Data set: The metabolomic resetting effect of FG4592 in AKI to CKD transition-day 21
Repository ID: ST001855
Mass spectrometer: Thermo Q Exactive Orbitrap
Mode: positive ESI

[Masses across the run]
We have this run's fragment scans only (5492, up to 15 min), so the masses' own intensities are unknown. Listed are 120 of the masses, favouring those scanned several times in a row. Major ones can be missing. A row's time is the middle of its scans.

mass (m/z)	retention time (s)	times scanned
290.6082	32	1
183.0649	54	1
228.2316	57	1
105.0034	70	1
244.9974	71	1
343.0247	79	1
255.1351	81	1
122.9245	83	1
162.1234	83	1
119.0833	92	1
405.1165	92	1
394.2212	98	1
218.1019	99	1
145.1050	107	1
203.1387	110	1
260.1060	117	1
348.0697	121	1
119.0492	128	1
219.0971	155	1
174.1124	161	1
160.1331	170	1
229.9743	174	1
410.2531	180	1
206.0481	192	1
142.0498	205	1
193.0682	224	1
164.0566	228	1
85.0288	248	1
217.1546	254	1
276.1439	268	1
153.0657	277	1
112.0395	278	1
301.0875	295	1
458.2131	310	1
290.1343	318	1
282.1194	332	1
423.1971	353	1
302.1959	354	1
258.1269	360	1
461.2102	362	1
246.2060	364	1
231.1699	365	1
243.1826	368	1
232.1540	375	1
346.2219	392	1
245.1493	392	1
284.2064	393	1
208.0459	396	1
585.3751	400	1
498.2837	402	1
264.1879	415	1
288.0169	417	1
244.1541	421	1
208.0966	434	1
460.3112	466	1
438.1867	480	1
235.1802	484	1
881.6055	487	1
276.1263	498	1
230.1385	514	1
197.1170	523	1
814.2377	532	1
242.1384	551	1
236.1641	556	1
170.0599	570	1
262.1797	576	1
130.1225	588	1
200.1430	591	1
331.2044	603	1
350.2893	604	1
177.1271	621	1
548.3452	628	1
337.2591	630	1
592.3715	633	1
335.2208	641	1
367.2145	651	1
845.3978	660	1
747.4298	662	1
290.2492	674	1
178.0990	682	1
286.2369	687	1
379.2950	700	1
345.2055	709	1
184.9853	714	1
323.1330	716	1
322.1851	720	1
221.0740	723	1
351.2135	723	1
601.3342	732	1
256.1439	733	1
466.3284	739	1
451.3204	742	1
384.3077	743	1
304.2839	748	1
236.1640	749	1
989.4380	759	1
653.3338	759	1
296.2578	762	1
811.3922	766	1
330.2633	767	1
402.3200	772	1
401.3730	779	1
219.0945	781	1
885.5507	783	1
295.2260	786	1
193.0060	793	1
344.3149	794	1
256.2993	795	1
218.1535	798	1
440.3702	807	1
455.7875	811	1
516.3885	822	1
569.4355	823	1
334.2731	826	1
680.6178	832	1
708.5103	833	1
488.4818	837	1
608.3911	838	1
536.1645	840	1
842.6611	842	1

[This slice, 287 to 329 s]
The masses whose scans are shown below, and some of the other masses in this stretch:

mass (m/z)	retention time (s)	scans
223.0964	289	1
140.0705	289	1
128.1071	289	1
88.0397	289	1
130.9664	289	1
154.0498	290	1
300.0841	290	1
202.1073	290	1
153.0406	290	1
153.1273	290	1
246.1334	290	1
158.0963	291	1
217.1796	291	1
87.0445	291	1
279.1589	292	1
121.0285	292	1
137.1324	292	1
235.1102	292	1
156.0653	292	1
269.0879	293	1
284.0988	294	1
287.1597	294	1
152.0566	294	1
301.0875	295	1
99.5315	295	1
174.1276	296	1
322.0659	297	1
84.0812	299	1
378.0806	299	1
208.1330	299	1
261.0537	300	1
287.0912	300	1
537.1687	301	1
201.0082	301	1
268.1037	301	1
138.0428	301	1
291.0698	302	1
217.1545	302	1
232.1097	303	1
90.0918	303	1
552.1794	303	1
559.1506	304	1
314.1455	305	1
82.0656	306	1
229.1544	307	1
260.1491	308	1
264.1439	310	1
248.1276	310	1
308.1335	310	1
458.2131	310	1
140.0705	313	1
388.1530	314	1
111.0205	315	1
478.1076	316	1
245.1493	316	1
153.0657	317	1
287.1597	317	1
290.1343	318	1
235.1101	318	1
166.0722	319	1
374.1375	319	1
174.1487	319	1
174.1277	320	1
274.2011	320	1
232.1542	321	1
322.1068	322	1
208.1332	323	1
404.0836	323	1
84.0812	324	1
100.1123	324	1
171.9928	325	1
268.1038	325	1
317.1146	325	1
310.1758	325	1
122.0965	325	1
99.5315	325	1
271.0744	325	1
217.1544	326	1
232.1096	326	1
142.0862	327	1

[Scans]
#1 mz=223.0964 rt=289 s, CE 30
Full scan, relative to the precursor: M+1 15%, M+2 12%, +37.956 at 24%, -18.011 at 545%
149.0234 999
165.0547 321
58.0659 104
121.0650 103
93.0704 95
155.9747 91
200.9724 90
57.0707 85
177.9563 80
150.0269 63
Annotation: C12H15O4+; most likely C12H14O4 as [M+H]+. No structure assigned.
Chance of each structure for C12H14O4 [M+H]+: Diethyl phthalate, CCOC(=O)c1ccccc1C(=O)OCC: 0.27; not listed: 0.73
Annotated peaks: m/z 165.0547 C9H9O3+ (loss of C3H6O); m/z 149.0234 C8H5O3+ (loss of C4H10O); m/z 121.0650 C8H9O+ (loss of C4H6O3); m/z 93.0704 C7H9+ (loss of C5H6O4); m/z 57.0707 C4H9+ (loss of C8H6O4)

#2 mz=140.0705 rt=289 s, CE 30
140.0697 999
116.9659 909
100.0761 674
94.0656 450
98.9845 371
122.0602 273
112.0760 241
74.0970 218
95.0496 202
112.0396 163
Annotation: Composition C7H10NO2+; not identified further. The spectrum may be mixed.
Annotated peaks: m/z 140.0697 C7H10NO2+ precursor; m/z 122.0602 C7H8NO+ (loss of H2O); m/z 112.0760 C6H10NO+ (loss of CO); m/z 112.0396 C5H6NO2+ (loss of C2H4); m/z 95.0496 C6H7O+ (loss of CH3NO); m/z 94.0656 C6H8N+ (loss of CH2O2)

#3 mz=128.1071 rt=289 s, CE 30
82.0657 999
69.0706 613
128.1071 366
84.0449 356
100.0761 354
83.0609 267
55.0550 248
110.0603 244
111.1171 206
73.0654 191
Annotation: C7H14NO+; most likely C7H13NO as [M+H]+. No structure assigned. The spectrum may be mixed.
Annotated peaks: m/z 128.1071 C7H14NO+ precursor; m/z 100.0761 C5H10NO+ (loss of C2H4); m/z 84.0449 C4H6NO+ (loss of C3H8); m/z 82.0657 C5H8N+ (loss of C2H6O); m/z 73.0654 C4H9O+ (loss of C3H5N); m/z 69.0706 C5H9+ (loss of C2H5NO); m/z 55.0550 C4H7+ (loss of C3H7NO)

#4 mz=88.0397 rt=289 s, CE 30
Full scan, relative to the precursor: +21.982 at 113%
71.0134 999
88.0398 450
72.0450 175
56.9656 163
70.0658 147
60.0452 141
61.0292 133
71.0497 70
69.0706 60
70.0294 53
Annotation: Neutral losses: NH3 to 71.0134, HCN to 61.0292, CO to 60.0452. Small ions: 72.0450 C3H6NO+, 71.0134 C3H3O2+, 70.0294 C3H4NO+. No formula scored well. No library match.

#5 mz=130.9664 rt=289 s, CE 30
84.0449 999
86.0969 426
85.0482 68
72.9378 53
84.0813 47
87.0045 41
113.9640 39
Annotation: No formula scored well. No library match. The spectrum may be mixed.

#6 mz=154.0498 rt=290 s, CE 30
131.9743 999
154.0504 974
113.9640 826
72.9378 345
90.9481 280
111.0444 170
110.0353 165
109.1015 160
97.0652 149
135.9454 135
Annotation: C7H8NO3+; most likely C7H7NO3 as [M+H]+. No structure assigned. The spectrum may be mixed.

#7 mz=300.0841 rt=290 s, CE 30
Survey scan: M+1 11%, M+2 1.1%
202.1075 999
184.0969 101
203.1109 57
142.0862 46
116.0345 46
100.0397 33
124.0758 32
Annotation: [M+H]+ of C9H18NO8P; best candidate, uncertain: Phosphopantothenic acid, CC(C)(COP(=O)(O)O)C(O)C(=O)NCCC(=O)O.
Chance of each structure for C9H18NO8P [M+H]+: Phosphopantothenic acid, CC(C)(COP(=O)(O)O)C(O)C(=O)NCCC(=O)O: 0.68; not listed: 0.32
Annotated peaks: m/z 202.1075 C9H16NO4+ (loss of H3PO4); m/z 142.0862 C7H12NO2+ (loss of C2H7O6P); m/z 116.0345 C4H6NO3+ (loss of C5H13O5P)

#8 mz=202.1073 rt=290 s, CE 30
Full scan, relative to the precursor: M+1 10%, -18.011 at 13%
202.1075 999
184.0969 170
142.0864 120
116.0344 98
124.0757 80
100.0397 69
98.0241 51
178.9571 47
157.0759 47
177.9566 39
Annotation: Composition C9H16NO4+; not identified further.
Annotated peaks: m/z 202.1075 C9H16NO4+ precursor; m/z 184.0969 C9H14NO3+ (loss of H2O); m/z 142.0864 C7H12NO2+ (loss of C2H4O2); m/z 124.0757 C7H10NO+ (loss of C2H6O3); m/z 116.0344 C4H6NO3+ (loss of C5H10O); m/z 100.0397 C4H6NO2+ (loss of C5H10O2); m/z 98.0241 C4H4NO2+ (loss of C5H12O2)

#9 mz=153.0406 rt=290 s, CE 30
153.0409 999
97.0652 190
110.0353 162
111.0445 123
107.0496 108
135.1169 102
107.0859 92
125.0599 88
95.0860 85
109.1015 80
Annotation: C5H5N4O2+; most likely C5H4N4O2 as [M+H]+. No structure assigned. The spectrum may be mixed.

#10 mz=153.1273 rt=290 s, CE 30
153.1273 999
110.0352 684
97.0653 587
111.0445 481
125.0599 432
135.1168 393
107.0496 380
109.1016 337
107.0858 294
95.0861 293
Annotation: Composition C10H17O+; not identified further. The spectrum may be mixed.

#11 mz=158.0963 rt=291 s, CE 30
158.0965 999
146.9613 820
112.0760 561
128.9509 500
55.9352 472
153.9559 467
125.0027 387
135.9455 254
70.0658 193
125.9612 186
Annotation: Small ions: 70.0658 C4H8N+. Commonly read as 70.0658 (proline immonium), though other structures fit. No formula scored well. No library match. The spectrum may be mixed.

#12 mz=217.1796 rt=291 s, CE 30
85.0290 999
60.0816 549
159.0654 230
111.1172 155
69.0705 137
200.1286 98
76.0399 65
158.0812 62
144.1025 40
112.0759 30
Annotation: Ion formula probably C12H25O3+. The spectrum may be mixed.
Annotated peaks: m/z 111.1172 C8H15+ (loss of C4H10O3); m/z 85.0290 C4H5O2+; m/z 69.0705 C5H9+ (loss of C7H16O3)

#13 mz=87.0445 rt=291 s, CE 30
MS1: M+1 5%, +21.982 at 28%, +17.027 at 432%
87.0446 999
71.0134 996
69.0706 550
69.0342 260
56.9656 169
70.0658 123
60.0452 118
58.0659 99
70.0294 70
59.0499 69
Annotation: Neutral losses: H2O to 69.0342. Small ions: 71.0134 C3H3O2+, 69.0342 C4H5O+. No formula scored well. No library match.

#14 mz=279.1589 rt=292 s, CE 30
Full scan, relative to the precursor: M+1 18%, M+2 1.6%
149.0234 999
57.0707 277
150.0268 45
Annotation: [M+H]+ of C16H22O4; a weak lead is Dibutyl phthalate, CCCCOC(=O)c1ccccc1C(=O)OCCCC or something close to it. Class: Benzene and substituted derivatives.
Annotated peaks: m/z 149.0234 C8H5O3+ (loss of C8H18O); m/z 57.0707 C4H9+

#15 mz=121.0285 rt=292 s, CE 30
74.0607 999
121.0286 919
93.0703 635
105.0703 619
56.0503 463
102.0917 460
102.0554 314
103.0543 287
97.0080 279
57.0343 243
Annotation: Ion formula probably C7H5O2+. This spectrum alone may not be enough to confirm it. The spectrum may be mixed.

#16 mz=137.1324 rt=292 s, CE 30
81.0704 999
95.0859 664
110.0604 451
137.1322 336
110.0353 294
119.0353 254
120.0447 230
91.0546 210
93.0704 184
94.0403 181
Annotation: Composition C10H17+; not identified further. The spectrum may be mixed.

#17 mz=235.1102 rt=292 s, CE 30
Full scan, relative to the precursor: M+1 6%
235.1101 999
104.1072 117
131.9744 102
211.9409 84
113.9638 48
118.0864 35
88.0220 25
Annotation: Small ions: 118.0864 C5H12NO2+, 104.1072 C5H14NO+. Commonly read as 104.1072 (choline), though other structures fit. No formula scored well. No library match.

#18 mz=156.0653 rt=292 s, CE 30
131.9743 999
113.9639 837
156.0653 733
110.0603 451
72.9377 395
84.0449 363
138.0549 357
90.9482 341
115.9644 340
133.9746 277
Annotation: Ion formula probably C7H10NO3+. This ion alone may not settle the call. The spectrum may be mixed.

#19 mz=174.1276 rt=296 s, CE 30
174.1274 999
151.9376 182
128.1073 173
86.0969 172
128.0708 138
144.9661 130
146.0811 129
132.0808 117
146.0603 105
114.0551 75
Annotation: Ion formula probably C12H16N+. The spectrum may be mixed.

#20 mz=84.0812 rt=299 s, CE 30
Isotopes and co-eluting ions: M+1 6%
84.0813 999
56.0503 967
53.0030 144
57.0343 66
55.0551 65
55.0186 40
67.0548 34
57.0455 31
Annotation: Composition C5H10N+; not identified further.
Chance of each structure for C5H9N [M+H]+: Pentanenitrile, CCCCC#N: 0.18; 2-methyl-3-methylideneazetidine, C=C1CNC1C: 0.04; not listed: 0.78
Annotated peaks: m/z 84.0813 C5H10N+ precursor; m/z 56.0503 C3H6N+ (loss of C2H4); m/z 55.0551 C4H7+ (loss of CH3N)

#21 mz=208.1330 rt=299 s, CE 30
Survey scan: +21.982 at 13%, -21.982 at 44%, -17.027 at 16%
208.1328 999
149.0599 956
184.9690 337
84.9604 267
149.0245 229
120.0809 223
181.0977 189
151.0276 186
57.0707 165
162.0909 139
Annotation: Composition C12H18NO2+; not identified further.
Annotated peaks: m/z 208.1328 C12H18NO2+ precursor; m/z 162.0909 C10H12NO+ (loss of C2H6O); m/z 149.0599 C9H9O2+ (loss of C3H9N); m/z 120.0809 C8H10N+ (loss of C4H8O2); m/z 57.0707 C4H9+ (loss of C8H9NO2)

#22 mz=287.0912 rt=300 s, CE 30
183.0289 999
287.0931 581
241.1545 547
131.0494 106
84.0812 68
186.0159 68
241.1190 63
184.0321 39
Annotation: C16H15O5+; most likely C16H14O5 as [M+H]+. No structure assigned.
Annotated peaks: m/z 287.0931 C16H15O5+ precursor; m/z 183.0289 C8H7O5+ (loss of C8H8); m/z 131.0494 C9H7O+ (loss of C7H8O4)

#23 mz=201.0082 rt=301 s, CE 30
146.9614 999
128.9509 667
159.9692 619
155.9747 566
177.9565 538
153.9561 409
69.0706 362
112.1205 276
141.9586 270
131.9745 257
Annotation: Likely inorganic or metal-containing ion. The spectrum may be mixed.

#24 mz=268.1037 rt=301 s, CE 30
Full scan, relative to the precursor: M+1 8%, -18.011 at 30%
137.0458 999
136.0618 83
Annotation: C10H14N5O4+; most likely C10H13N5O4 as [M+H]+. No structure assigned.
Chance of each structure for C10H13N5O4 [M+H]+: Adenosine, Nc1ncnc2c1ncn2C1OC(CO)C(O)C1O: 0.29; not listed: 0.71
Annotated peaks: m/z 137.0458 C5H5N4O+ (loss of C5H9NO3); m/z 136.0618 C5H6N5+ (loss of C5H8O4)

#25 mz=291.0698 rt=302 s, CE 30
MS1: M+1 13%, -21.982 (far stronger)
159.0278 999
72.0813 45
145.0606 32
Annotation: Likely Inosine, O=c1nc[nH]c2c1ncn2C1OC(CO)C(O)C1O (C10H12N4O5, [M+Na]+).
Chance of each structure for C10H12N4O5 [M+Na]+: Inosine, O=c1nc[nH]c2c1ncn2C1OC(CO)C(O)C1O: 0.72; Allopurinol riboside, OCC1OC(n2ncc3c(O)ncnc32)C(O)C1O: 0.04; not listed: 0.24
Annotated peaks: m/z 159.0278 C5H4N4NaO+ (loss of C5H8O4); m/z 72.0813 C4H10N+

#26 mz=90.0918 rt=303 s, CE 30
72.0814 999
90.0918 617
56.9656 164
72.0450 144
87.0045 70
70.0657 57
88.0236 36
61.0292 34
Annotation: Neutral losses: H2O to 72.0814. Small ions: 72.0814 C4H10N+. No formula scored well. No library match. The spectrum may be mixed.

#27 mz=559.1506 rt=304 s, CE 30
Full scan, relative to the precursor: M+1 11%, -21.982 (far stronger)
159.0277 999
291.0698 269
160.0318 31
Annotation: Elutes with scan 25, and together they fit one molecule, C10H12N4O5, as [M+Na]+ there and [2M+Na]+ here. The ion is then C20H24N8NaO10+.

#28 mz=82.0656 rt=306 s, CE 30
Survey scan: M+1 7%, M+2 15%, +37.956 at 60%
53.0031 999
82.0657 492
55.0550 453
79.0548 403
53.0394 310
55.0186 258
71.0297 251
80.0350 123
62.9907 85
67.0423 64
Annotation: Neutral losses: HCN to 55.0550. No formula scored well. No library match.

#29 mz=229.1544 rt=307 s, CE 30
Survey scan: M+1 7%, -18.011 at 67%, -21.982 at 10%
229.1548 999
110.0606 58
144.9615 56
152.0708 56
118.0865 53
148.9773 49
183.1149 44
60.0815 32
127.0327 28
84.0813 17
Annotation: Composition C11H21N2O3+; not identified further. This ion alone may not settle the call.
Annotated peaks: m/z 229.1548 C11H21N2O3+ precursor; m/z 152.0708 C8H10NO2+; m/z 118.0865 C5H12NO2+ (loss of C6H9NO); m/z 110.0606 C6H8NO+ (loss of C5H13NO2); m/z 84.0813 C5H10N+ (loss of C6H11NO3); m/z 60.0815 C3H10N+ (loss of C8H11NO3)

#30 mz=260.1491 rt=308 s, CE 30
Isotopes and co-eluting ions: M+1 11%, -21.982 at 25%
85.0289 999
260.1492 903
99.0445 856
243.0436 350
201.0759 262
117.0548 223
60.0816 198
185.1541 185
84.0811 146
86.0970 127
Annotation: Fragments are those of a acylcarnitine. Mass fits CAR 5:1;O, C12H21NO5, as [M+H]+. The places of the oxygens and of any double bond are not determined.
Annotated peaks: m/z 260.1492 C12H22NO5+ precursor; m/z 201.0759 C9H13O5+ (loss of C3H9N); m/z 185.1541 C11H21O2+ (loss of CHNO3); m/z 117.0548 C5H9O3+ (loss of C7H13NO2); m/z 99.0445 C5H7O2+ (loss of C7H15NO3); m/z 86.0970 C5H12N+ (loss of C7H10O5); m/z 85.0289 C4H5O2+ (loss of C8H17NO3); m/z 84.0811 C5H10N+ (loss of C7H12O5); m/z 60.0816 C3H10N+

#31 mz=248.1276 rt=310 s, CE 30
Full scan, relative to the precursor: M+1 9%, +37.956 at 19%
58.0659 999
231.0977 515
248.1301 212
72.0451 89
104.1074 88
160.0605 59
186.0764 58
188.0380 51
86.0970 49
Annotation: Small ions: 104.1074 C5H14NO+, 72.0451 C3H6NO+. No formula scored well. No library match.

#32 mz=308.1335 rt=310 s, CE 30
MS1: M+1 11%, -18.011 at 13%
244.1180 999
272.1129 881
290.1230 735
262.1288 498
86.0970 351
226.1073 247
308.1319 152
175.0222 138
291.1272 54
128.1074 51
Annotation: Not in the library, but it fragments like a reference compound (CC(C)CC(NC(C=O)C(O)C(O)C(O)CO)C(=O)O) offset by +13.9793 = +O -H2. So [M+H]+ of C12H21NO8. The link is tentative.
Annotated peaks: m/z 308.1319 C12H22NO8+ precursor; m/z 290.1230 C12H20NO7+ (loss of H2O); m/z 272.1129 C12H18NO6+ (loss of 2 H2O); m/z 262.1288 C11H20NO6+ (loss of CH2O2); m/z 244.1180 C11H18NO5+ (loss of CH2O2 + H2O); m/z 226.1073 C11H16NO4+; m/z 128.1074 C7H14NO+ (loss of C5H8O7); m/z 86.0970 C5H12N+

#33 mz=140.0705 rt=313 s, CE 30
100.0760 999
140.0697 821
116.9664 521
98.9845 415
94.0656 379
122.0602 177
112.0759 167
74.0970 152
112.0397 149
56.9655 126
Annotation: Composition C7H10NO2+; not identified further.
Annotated peaks: m/z 140.0697 C7H10NO2+ precursor; m/z 122.0602 C7H8NO+ (loss of H2O); m/z 112.0759 C6H10NO+ (loss of CO); m/z 112.0397 C5H6NO2+ (loss of C2H4); m/z 94.0656 C6H8N+ (loss of CH2O2)

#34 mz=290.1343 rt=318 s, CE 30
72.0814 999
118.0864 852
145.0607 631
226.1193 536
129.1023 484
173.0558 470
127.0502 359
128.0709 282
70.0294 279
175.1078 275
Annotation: C11H20N3O6+; most likely C11H19N3O6 as [M+H]+. No structure assigned.
Chance of each structure for C11H19N3O6 [M+H]+: Asp-Gly-Val, CC(C)C(NC(=O)CNC(=O)C(N)CC(=O)O)C(=O)O: 0.14; CC(C)C(NC(=O)CNC(=O)CC(N)C(=O)O)C(=O)O (in silico): 0.04; not listed: 0.82
Annotated peaks: m/z 226.1193 C10H16N3O3+ (loss of CH2O2 + H2O); m/z 175.1078 C7H15N2O3+ (loss of C4H5NO3); m/z 173.0558 C6H9N2O4+ (loss of C5H11NO2); m/z 145.0607 C5H9N2O3+ (loss of C6H11NO3); m/z 129.1023 C6H13N2O+ (loss of C5H7NO5); m/z 128.0709 C6H10NO2+ (loss of C5H10N2O4); m/z 127.0502 C5H7N2O2+ (loss of C6H13NO4); m/z 118.0864 C5H12NO2+ (loss of C6H8N2O4); m/z 72.0814 C4H10N+; m/z 70.0294 C3H4NO+

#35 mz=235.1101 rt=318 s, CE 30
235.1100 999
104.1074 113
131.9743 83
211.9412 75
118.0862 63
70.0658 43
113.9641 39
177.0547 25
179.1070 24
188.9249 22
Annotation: Small ions: 118.0862 C5H12NO2+, 104.1074 C5H14NO+, 70.0658 C4H8N+. Commonly read as 104.1074 (choline), 70.0658 (proline immonium), though other structures fit. No formula scored well. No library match.

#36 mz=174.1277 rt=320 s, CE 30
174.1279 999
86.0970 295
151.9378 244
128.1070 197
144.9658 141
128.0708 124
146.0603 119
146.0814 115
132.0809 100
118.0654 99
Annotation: Ion formula probably C12H16N+. The spectrum may be mixed.

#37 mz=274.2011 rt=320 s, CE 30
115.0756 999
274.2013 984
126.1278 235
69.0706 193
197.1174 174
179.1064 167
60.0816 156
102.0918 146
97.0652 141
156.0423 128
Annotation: Composition C14H28NO4+; not identified further.
Annotated peaks: m/z 274.2013 C14H28NO4+ precursor; m/z 197.1174 C11H17O3+; m/z 179.1064 C11H15O2+; m/z 126.1278 C8H16N+ (loss of C6H12O4); m/z 115.0756 C6H11O2+ (loss of C8H17NO2); m/z 102.0918 C5H12NO+ (loss of C9H16O3); m/z 97.0652 C6H9O+ (loss of C8H19NO3); m/z 69.0706 C5H9+; m/z 60.0816 C3H10N+

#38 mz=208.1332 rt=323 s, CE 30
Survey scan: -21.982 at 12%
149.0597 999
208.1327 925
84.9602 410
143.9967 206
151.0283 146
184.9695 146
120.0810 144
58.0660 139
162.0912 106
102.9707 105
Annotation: Ion formula probably C12H18NO2+.
Annotated peaks: m/z 208.1327 C12H18NO2+ precursor; m/z 162.0912 C10H12NO+ (loss of C2H6O); m/z 149.0597 C9H9O2+ (loss of C3H9N); m/z 120.0810 C8H10N+ (loss of C4H8O2); m/z 58.0660 C3H8N+ (loss of C9H10O2)

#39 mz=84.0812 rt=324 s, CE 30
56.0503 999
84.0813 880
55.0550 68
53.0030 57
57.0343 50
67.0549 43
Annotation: Composition C5H10N+; not identified further.
Chance of each structure for C5H9N [M+H]+: Pentanenitrile, CCCCC#N: 0.19; 2-methyl-3-methylideneazetidine, C=C1CNC1C: 0.04; not listed: 0.77
Annotated peaks: m/z 84.0813 C5H10N+ precursor; m/z 67.0549 C5H7+ (loss of NH3); m/z 56.0503 C3H6N+ (loss of C2H4); m/z 55.0550 C4H7+ (loss of CH3N)

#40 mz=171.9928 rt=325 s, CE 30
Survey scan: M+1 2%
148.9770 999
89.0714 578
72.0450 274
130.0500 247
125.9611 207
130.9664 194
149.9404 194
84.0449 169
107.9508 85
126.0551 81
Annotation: No formula scored well. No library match.

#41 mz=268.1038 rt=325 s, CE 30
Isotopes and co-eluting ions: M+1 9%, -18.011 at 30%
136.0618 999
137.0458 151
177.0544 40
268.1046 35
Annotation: [M+H]+ of C10H13N5O4; probably Adenosine, Nc1ncnc2c1ncn2C1OC(CO)C(O)C1O or a near isomer. Class: Purine nucleosides.
Chance of each structure for C10H13N5O4 [M+H]+: Adenosine, Nc1ncnc2c1ncn2C1OC(CO)C(O)C1O: 0.38; not listed: 0.62
Annotated peaks: m/z 268.1046 C10H14N5O4+ precursor; m/z 137.0458 C5H5N4O+ (loss of C5H9NO3); m/z 136.0618 C5H6N5+ (loss of C5H8O4)

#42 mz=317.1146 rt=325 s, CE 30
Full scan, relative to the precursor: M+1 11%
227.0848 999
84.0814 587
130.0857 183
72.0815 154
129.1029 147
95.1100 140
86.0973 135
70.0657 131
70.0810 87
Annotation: Small ions: 129.1029 C6H13N2O+, 84.0814 C5H10N+, 70.0657 C4H8N+. Commonly read as 84.0814 (lysine or pipecolate immonium), though other structures fit. No formula scored well. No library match.

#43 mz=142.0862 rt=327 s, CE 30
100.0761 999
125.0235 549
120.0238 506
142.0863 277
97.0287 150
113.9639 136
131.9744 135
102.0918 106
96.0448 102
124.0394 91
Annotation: Composition C7H12NO2+; not identified further.
Annotated peaks: m/z 142.0863 C7H12NO2+ precursor; m/z 100.0761 C5H10NO+ (loss of C2H2O); m/z 97.0287 C5H5O2+ (loss of C2H7N); m/z 96.0448 C5H6NO+ (loss of C2H6O)

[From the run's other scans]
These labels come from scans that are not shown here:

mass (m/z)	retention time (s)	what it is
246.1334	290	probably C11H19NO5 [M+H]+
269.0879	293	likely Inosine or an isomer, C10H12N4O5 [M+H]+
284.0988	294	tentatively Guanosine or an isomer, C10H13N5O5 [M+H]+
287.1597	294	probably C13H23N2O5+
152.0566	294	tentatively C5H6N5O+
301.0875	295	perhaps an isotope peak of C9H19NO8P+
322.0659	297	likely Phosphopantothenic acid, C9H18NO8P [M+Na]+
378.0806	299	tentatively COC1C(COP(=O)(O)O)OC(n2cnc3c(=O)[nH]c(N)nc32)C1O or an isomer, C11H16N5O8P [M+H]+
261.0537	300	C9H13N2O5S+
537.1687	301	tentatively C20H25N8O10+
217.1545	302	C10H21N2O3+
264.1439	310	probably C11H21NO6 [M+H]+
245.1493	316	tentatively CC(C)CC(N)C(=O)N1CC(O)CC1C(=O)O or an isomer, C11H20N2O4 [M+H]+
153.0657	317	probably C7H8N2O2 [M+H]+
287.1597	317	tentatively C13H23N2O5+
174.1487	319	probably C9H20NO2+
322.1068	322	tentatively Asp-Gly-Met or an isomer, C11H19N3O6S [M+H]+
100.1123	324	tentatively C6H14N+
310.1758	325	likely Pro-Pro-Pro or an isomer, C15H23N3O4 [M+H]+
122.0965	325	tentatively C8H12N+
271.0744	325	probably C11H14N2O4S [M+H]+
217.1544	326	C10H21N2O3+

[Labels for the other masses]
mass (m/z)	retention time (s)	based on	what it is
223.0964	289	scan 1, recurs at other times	probably C12H14O4 [M+H]+ (perhaps background, or a peak's tail)
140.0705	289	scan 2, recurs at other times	C7H10NO2+ (the spectrum may be mixed) (perhaps background, or a peak's tail)
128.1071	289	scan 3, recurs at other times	probably C7H13NO [M+H]+ (the spectrum may be mixed) (perhaps background, or a peak's tail)
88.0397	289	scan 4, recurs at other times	unlabelled (perhaps background, or a peak's tail)
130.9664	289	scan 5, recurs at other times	unlabelled (perhaps background, or a peak's tail)
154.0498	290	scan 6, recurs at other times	probably C7H7NO3 [M+H]+ (the spectrum may be mixed) (perhaps background, or a peak's tail)
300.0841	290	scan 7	tentatively Phosphopantothenic acid, C9H18NO8P [M+H]+
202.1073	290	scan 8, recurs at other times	C9H16NO4+ (perhaps background, or a peak's tail)
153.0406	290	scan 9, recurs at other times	probably C5H4N4O2 [M+H]+ (the spectrum may be mixed) (perhaps background, or a peak's tail)
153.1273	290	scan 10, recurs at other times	probably C10H17O+ (the spectrum may be mixed) (perhaps background, or a peak's tail)
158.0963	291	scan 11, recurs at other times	unlabelled (perhaps background, or a peak's tail)
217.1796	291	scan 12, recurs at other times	tentatively C12H25O3+ (the spectrum may be mixed) (perhaps background, or a peak's tail)
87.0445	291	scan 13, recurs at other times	unlabelled (perhaps background, or a peak's tail)
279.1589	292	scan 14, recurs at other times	tentatively Dibutyl phthalate or an isomer, C16H22O4 [M+H]+, usually a lab contaminant (perhaps background, or a peak's tail)
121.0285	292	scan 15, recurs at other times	tentatively C7H5O2+ (the spectrum may be mixed) (perhaps background, or a peak's tail)
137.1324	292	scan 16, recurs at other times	probably C10H17+ (the spectrum may be mixed) (perhaps background, or a peak's tail)
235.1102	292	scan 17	unlabelled
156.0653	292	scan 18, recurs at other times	tentatively C7H10NO3+ (the spectrum may be mixed) (perhaps background, or a peak's tail)
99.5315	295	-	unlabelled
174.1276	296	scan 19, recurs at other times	tentatively C12H16N+ (the spectrum may be mixed) (perhaps background, or a peak's tail)
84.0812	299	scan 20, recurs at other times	C5H10N+ (perhaps background, or a peak's tail)
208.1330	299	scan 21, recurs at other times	C12H18NO2+ (perhaps background, or a peak's tail)
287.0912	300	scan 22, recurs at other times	probably C16H14O5 [M+H]+ (perhaps background, or a peak's tail)
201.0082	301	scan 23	probably an inorganic or metal-containing ion
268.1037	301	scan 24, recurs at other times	probably C10H13N5O4 [M+H]+ (perhaps background, or a peak's tail)
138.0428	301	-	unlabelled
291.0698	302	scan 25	likely Inosine, C10H12N4O5 [M+Na]+
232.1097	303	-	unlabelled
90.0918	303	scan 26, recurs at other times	unlabelled (perhaps background, or a peak's tail)
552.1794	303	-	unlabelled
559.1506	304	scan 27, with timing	probably [2M+Na]+ of the molecule that gives 291.0698 (likely Inosine)
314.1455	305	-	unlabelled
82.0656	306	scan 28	unlabelled
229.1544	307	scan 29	probably C11H21N2O3+
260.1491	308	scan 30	CAR 5:1;O, C12H21NO5 [M+H]+
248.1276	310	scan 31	unlabelled
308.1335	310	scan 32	probably C12H21NO8 [M+H]+
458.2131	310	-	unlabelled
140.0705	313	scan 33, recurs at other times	C7H10NO2+ (perhaps background, or a peak's tail)
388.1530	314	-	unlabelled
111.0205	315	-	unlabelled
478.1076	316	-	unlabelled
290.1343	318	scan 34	probably C11H19N3O6 [M+H]+
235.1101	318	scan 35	unlabelled
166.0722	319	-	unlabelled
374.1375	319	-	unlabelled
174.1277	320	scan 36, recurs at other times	tentatively C12H16N+ (the spectrum may be mixed) (perhaps background, or a peak's tail)
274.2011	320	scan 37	C14H28NO4+
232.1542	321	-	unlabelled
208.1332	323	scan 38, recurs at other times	tentatively C12H18NO2+ (perhaps background, or a peak's tail)
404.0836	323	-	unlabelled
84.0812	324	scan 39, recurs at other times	C5H10N+ (perhaps background, or a peak's tail)
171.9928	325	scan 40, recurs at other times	unlabelled (perhaps background, or a peak's tail)
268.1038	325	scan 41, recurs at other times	likely Adenosine or an isomer, C10H13N5O4 [M+H]+ (perhaps background, or a peak's tail)
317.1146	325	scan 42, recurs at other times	unlabelled (perhaps background, or a peak's tail)
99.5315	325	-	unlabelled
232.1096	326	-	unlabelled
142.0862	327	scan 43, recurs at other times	C7H12NO2+ (perhaps background, or a peak's tail)

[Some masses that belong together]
- At 302 s, 2 masses probably come from one molecule, likely Inosine (C10H12N4O5): 291.0698 [M+Na]+ and 559.1506 [2M+Na]+.